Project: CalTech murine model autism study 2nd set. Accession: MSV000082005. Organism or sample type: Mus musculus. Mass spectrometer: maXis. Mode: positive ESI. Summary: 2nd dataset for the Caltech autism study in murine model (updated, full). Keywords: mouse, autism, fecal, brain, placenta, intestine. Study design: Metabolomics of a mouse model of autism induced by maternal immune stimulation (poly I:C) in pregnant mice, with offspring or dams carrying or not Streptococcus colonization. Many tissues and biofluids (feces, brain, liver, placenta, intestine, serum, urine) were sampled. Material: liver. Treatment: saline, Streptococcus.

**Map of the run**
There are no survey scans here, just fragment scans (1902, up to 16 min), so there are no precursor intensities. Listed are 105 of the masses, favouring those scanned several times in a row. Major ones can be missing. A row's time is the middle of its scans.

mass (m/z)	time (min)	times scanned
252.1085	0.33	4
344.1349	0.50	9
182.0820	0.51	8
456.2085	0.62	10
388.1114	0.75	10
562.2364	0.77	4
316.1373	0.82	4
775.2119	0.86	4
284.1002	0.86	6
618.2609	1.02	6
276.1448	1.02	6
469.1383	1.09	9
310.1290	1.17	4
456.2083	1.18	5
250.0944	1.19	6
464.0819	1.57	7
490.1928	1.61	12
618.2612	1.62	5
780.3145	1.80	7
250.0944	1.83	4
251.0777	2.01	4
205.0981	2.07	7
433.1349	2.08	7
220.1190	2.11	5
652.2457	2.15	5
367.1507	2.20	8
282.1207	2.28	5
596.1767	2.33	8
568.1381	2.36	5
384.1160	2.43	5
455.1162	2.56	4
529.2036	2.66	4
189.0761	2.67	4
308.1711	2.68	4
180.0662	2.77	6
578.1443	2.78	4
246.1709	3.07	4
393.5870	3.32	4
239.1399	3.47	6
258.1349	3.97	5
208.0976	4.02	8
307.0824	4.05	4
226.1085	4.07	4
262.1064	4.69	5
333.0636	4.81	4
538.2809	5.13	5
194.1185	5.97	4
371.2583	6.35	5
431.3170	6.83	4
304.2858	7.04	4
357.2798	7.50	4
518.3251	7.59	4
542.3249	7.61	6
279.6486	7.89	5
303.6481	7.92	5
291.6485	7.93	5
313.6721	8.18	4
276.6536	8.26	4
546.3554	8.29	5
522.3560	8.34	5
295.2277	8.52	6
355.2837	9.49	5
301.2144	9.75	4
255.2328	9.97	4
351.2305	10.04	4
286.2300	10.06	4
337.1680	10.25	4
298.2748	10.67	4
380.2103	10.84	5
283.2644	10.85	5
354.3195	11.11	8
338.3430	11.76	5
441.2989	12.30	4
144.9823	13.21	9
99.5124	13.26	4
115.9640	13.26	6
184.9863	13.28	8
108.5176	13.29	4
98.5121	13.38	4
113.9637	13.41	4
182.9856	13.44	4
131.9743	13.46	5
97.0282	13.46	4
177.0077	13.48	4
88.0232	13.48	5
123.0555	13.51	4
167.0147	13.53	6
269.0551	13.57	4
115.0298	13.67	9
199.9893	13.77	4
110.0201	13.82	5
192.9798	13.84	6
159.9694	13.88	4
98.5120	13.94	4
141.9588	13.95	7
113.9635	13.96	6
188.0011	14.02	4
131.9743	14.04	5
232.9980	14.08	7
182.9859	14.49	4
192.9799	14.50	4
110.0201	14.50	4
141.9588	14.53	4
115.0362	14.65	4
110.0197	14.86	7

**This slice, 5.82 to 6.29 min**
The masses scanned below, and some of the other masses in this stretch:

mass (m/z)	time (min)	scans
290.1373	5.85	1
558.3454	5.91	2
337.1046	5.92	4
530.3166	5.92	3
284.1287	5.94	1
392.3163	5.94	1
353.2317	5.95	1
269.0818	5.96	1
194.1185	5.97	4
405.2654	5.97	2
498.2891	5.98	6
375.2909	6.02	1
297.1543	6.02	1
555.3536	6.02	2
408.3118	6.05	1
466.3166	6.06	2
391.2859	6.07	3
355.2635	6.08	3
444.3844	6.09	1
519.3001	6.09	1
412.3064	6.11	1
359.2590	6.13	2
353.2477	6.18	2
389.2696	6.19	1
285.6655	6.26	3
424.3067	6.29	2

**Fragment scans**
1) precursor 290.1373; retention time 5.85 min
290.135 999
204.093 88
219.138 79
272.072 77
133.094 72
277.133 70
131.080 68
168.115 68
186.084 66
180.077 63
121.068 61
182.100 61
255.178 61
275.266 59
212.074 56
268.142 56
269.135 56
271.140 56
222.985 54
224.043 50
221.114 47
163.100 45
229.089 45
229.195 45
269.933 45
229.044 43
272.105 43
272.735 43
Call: Best ion formula, uncertain: C14H21NNaO4+. Another ion of the same compound would help confirm this.

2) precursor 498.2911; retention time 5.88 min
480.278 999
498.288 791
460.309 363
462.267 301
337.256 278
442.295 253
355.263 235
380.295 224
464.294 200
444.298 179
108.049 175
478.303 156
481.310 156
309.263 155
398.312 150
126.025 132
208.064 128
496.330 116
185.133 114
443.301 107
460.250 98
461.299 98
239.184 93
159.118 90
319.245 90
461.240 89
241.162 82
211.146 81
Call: Best ion formula, uncertain: C26H44NO6S+. Estimated probability 0.87. Likely class: Steroids and steroid derivatives.
Assigned peaks: 498.288 = precursor; 480.278 = C26H42NO5S+ loss of H2O; 462.267 = C26H40NO4S+ loss of 2 H2O; 380.295 = C23H40O4+•; 355.263 = C24H35O2+; 337.256 = C21H37OS+; 319.245 = C21H35S+; 309.263 = C20H37S+; 241.162 = C14H25OS+; 239.184 = C15H27S+; 208.064 = C7H14NO4S+; 185.133 = C14H17+; 159.118 = C12H15+; 108.049 = C3H10NOS+

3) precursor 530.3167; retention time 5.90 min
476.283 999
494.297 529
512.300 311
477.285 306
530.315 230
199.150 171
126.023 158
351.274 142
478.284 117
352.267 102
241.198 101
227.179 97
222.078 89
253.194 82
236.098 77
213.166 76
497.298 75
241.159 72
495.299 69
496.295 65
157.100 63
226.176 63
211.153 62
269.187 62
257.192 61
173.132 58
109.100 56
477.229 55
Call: Likely formula C27H47NO7S ([M+H]+, ion C27H48NO7S+). Estimated probability 0.76. Likely class: Steroids and steroid derivatives.
Candidates for C27H47NO7S [M+H]+, with the chance of each: 14% CC(CCC(=O)N(C)CCS(=O)(=O)O)C1CCC2C3C(O)CC4CC(O)CCC4(C)C3CC(O)C12C; 10% CC(CS(=O)(=O)O)NC(=O)CCC(C)C1CCC2C3C(O)CC4CC(O)CCC4(C)C3CC(O)C12C; 6% CCC12C(O)CC3C(C(O)CC4CC(O)CCC43C)C1CCC2C(C)CCC(=O)NCCS(=O)(=O)O; 6% CC(CCC(=O)NCC(C)S(=O)(=O)O)C1CCC2C3C(O)CC4CC(O)CCC4(C)C3CC(O)C12C; 64% none of these
Assigned peaks: 530.315 = precursor; 494.297 = C27H44NO5S+ loss of 2 H2O; 478.284 = C23H44NO7S+ loss of C4H4; 476.283 = C27H42NO4S+ loss of 3 H2O; 352.267 = C21H38NOS+; 351.274 = C18H39O6+; 257.192 = C18H25O+; 241.198 = C15H29S+; 241.159 = C17H21O+; 227.179 = C17H23+

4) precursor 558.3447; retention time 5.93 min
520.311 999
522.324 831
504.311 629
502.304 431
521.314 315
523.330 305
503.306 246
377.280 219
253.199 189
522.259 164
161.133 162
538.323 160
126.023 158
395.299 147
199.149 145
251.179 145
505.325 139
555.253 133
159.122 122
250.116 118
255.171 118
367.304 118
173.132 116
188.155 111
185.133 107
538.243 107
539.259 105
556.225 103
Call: Likely formula C29H51NO7S ([M+H]+, ion C29H52NO7S+). Estimated probability 0.90. Likely class: Steroids and steroid derivatives. A better scan would help confirm this.
Assigned peaks: 522.324 = C29H48NO5S+ loss of 2 H2O; 505.325 = C29H47NO4S+•; 503.306 = C26H47O7S+ loss of C3H5N; 367.304 = C23H43OS+; 253.199 = C16H29S+; 251.179 = C19H23+; 199.149 = C15H19+; 185.133 = C14H17+; 173.132 = C13H17+; 161.133 = C12H17+; 126.023 = C2H8NO3S+

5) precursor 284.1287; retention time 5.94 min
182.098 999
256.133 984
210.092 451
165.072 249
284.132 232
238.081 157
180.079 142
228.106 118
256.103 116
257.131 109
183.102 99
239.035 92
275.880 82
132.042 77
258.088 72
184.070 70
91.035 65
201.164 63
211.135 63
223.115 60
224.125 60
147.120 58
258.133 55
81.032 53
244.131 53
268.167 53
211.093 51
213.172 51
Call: Likely formula C17H17NO3 ([M+H]+, ion C17H18NO3+).

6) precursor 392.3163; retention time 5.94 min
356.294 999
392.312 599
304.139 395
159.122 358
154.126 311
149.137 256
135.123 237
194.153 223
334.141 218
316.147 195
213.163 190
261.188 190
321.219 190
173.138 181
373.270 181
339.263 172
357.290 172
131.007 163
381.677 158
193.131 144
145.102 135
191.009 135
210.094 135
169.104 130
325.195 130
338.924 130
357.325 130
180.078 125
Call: Mass differences fit 2 H2O to 356.294. Small ions: 145.102 C11H13+.

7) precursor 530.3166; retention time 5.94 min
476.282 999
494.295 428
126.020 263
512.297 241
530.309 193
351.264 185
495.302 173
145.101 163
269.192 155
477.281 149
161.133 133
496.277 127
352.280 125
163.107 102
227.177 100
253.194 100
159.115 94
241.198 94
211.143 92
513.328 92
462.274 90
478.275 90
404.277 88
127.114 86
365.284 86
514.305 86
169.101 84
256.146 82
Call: Best ion formula, uncertain: C27H48NO7S+. Estimated probability 0.80. Likely class: Steroids and steroid derivatives.
Candidates for C27H47NO7S [M+H]+, with the chance of each: 8% CC(CCC(=O)N(C)CCS(=O)(=O)O)C1CCC2C3C(O)CC4CC(O)CCC4(C)C3CC(O)C12C; 5% CC(CCC(=O)NCC(C)S(=O)(=O)O)C1CCC2C3C(O)CC4CC(O)CCC4(C)C3CC(O)C12C; 4% CC(CS(=O)(=O)O)NC(=O)CCC(C)C1CCC2C3C(O)CC4CC(O)CCC4(C)C3CC(O)C12C; 83% none of these
Assigned peaks: 495.302 = C27H45NO5S+•; 494.295 = C27H44NO5S+ loss of 2 H2O; 476.282 = C27H42NO4S+ loss of 3 H2O; 365.284 = C26H37O+; 241.198 = C15H29S+; 169.101 = C13H13+; 161.133 = C12H17+; 145.101 = C11H13+; 126.020 = C5H4NO3+

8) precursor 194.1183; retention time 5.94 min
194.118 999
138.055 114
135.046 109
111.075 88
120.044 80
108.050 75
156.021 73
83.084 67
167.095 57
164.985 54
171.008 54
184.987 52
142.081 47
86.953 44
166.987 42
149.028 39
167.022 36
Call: Likely formula C11H15NO2 ([M+H]+, ion C11H16NO2+).

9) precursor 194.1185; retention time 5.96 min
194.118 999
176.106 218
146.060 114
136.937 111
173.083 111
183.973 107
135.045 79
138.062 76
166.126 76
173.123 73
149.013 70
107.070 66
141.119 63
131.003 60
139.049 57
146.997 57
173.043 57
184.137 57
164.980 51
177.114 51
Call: Best ion formula, uncertain: C11H16NO2+.

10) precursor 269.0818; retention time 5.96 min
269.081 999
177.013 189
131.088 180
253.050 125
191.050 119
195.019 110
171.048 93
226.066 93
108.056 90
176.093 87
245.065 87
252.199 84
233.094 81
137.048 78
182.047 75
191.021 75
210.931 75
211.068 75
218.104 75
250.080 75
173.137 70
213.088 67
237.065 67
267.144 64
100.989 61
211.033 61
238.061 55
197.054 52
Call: Best ion formula, uncertain: C16H13O4+.

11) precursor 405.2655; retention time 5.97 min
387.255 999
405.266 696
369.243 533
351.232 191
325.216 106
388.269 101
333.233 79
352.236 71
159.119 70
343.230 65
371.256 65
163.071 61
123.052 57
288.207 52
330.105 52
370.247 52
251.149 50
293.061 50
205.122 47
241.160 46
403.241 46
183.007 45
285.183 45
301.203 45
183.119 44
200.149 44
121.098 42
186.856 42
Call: Likely formula C24H36O5 ([M+H]+, ion C24H37O5+). Estimated probability 0.87. Likely class: Steroids and steroid derivatives.
Candidates for C24H36O5 [M+H]+, with the chance of each: 14% 6,7-diketolithocholic acid, CC(CCC(=O)O)C1CCC2C3C(=O)C(=O)C4CC(O)CCC4(C)C3CCC12C; 10% 2beta,3beta-Dihydroxy-6-oxo-5alpha-chol-7-en-24-oic acid, CC(CCC(=O)O)C1CCC2C3=CC(=O)C4CC(O)C(O)CC4(C)C3CCC21C; 76% none of these
Assigned peaks: 405.266 = precursor; 387.255 = C24H35O4+ loss of H2O; 369.243 = C24H33O3+ loss of 2 H2O; 351.232 = C24H31O2+ loss of 3 H2O; 325.216 = C22H29O2+; 301.203 = C16H29O5+; 241.160 = C17H21O+

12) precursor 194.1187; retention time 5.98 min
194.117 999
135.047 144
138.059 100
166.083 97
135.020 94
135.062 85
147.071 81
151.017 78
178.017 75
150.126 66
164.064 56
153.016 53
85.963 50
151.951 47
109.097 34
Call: The ion is C11H16NO2+. A better scan would help confirm this.

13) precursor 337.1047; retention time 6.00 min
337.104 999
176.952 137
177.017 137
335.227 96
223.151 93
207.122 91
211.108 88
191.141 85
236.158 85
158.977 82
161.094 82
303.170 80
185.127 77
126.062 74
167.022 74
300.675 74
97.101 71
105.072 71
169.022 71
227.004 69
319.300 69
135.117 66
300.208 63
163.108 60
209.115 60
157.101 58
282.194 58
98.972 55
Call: Small ions: 163.108 C6H15N2O3+, 157.101 C12H13+, 135.117 C10H15+, 97.101 C7H13+.

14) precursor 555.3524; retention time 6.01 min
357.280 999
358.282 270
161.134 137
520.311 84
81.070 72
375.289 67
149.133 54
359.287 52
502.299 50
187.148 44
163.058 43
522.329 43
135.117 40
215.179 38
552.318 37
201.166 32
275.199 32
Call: Small ions: 149.133 C11H17+, 81.070 C6H9+.

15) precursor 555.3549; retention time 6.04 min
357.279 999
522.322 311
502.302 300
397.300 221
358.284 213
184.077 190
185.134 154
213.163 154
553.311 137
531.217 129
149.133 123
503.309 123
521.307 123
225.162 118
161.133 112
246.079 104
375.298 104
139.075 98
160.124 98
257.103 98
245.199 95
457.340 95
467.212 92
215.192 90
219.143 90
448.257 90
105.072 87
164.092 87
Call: Small ions: 161.133 C12H17+, 149.133 C11H17+.

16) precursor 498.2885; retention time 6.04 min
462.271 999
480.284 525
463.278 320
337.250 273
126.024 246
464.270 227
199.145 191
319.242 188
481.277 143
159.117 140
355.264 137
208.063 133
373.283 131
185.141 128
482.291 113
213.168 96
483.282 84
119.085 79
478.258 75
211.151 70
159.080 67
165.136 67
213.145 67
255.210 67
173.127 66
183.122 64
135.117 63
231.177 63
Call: The ion is C26H44NO6S+.

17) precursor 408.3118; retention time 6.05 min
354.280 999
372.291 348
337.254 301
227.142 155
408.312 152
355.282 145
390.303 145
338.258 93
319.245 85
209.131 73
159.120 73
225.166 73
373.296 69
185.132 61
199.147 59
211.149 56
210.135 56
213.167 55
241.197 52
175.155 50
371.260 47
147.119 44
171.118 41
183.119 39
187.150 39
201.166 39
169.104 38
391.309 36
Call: Likely formula C24H41NO4 ([M+H]+, ion C24H42NO4+). A better scan would help confirm this. Estimated probability 0.77.
Candidates for C24H41NO4 [M+H]+, with the chance of each: 21% CC(CCC(N)=O)C1CCC2C3C(O)CC4CC(O)CCC4(C)C3CC(O)C12C; 3% CC(CCC(N)=O)C1CCC2C3C(O)C(O)C4CC(O)CCC4(C)C3CCC12C (in silico); 76% none of these
Assigned peaks: 408.312 = precursor; 372.291 = C24H38NO2+ loss of 2 H2O; 354.280 = C24H36NO+ loss of 3 H2O; 337.254 = C24H33O+; 211.149 = C16H19+; 171.118 = C13H15+

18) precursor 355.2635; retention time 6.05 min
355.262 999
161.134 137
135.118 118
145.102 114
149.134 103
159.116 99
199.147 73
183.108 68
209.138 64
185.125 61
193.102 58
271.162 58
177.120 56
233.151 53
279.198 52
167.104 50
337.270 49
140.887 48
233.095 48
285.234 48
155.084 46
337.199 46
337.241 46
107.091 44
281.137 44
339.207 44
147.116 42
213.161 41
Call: Best ion formula, uncertain: C24H35O2+. May be an in-source fragment.

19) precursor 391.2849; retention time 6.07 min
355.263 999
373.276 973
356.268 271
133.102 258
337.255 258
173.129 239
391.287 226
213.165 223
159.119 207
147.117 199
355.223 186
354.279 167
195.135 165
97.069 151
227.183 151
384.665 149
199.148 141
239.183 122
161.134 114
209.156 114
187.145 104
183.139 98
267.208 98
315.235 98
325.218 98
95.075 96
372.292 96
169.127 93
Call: The ion is C24H39O4+. Estimated probability 1.00. Likely class: Steroids and steroid derivatives.
Candidates for C24H38O4 [M+H]+, with the chance of each: 10% 7alpha-hydroxy-3-oxo-5beta-cholan-24-oate, CC(CCC(=O)O)C1CCC2C3C(O)CC4CC(=O)CCC4(C)C3CCC12C; 7% 12alpha-hydroxy-3-oxo-5beta-cholan-24-oate, CC(CCC(=O)O)C1CCC2C3CCC4CC(=O)CCC4(C)C3CC(O)C12C; 5% 3a,7k-chenodeoxy-cholic-acid, CC(CCC(=O)O)C1CCC2C3C(=O)CC4CC(O)CCC4(C)C3CCC12C; 4% CC(CCC(=O)O)C1CCC2C3CC(=O)C4CC(O)CCC4(C)C3CCC12C; 74% none of these
Assigned peaks: 391.287 = precursor; 373.276 = C24H37O3+ loss of H2O; 355.263 = C24H35O2+ loss of 2 H2O; 325.218 = C22H29O2+; 213.165 = C16H21+; 199.148 = C15H19+; 183.139 = C11H19O2+; 147.117 = C11H15+; 133.102 = C10H13+

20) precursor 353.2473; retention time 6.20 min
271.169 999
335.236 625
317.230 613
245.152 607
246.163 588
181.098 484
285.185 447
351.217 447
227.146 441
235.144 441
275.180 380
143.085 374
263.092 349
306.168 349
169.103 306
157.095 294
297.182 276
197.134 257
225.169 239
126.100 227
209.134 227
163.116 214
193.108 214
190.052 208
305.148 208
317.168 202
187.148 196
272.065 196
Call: Mass differences fit H2O to 335.236, C5H8 to 285.185. Small ions: 143.085 C11H11+.

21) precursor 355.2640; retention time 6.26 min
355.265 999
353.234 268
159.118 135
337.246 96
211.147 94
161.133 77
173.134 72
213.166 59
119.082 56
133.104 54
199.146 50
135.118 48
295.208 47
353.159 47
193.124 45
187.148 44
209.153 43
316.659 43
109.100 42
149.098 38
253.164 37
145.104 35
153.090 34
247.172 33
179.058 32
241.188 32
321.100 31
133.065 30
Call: Best ion formula, uncertain: C24H35O2+. May be an in-source fragment.

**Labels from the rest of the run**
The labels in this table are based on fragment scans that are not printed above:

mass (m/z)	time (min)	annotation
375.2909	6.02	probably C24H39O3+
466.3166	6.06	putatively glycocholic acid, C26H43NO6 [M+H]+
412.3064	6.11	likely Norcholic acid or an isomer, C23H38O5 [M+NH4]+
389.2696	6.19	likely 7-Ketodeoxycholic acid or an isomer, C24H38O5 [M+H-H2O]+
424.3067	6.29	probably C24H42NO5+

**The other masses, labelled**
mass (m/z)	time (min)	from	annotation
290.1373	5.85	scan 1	tentatively C14H21NNaO4+
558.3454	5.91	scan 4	probably C29H51NO7S [M+H]+
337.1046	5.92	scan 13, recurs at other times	unlabelled (perhaps background, or a peak's tail)
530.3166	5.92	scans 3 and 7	probably C27H47NO7S [M+H]+
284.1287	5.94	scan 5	probably C17H17NO3 [M+H]+
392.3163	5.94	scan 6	unlabelled
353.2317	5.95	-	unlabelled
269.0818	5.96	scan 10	tentatively C16H13O4+
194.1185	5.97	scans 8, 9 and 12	probably C11H15NO2 [M+H]+
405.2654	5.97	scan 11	probably C24H36O5 [M+H]+
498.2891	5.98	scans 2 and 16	tentatively C26H44NO6S+
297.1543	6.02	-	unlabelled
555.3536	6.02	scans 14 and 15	unlabelled
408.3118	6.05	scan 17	probably C24H41NO4 [M+H]+
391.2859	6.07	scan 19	C24H39O4+
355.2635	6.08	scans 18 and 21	tentatively C24H35O2+
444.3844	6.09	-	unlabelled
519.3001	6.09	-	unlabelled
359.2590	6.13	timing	probably [M+H-2H2O]+ of the molecule that gives 412.3064 (likely Norcholic acid or an isomer)
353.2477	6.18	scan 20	unlabelled
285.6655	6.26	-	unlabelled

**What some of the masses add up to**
- At 6.11 min, 2 masses probably come from one molecule, likely Norcholic acid or an isomer (C23H38O5): 412.3064 [M+NH4]+ and 359.2590 [M+H-2H2O]+.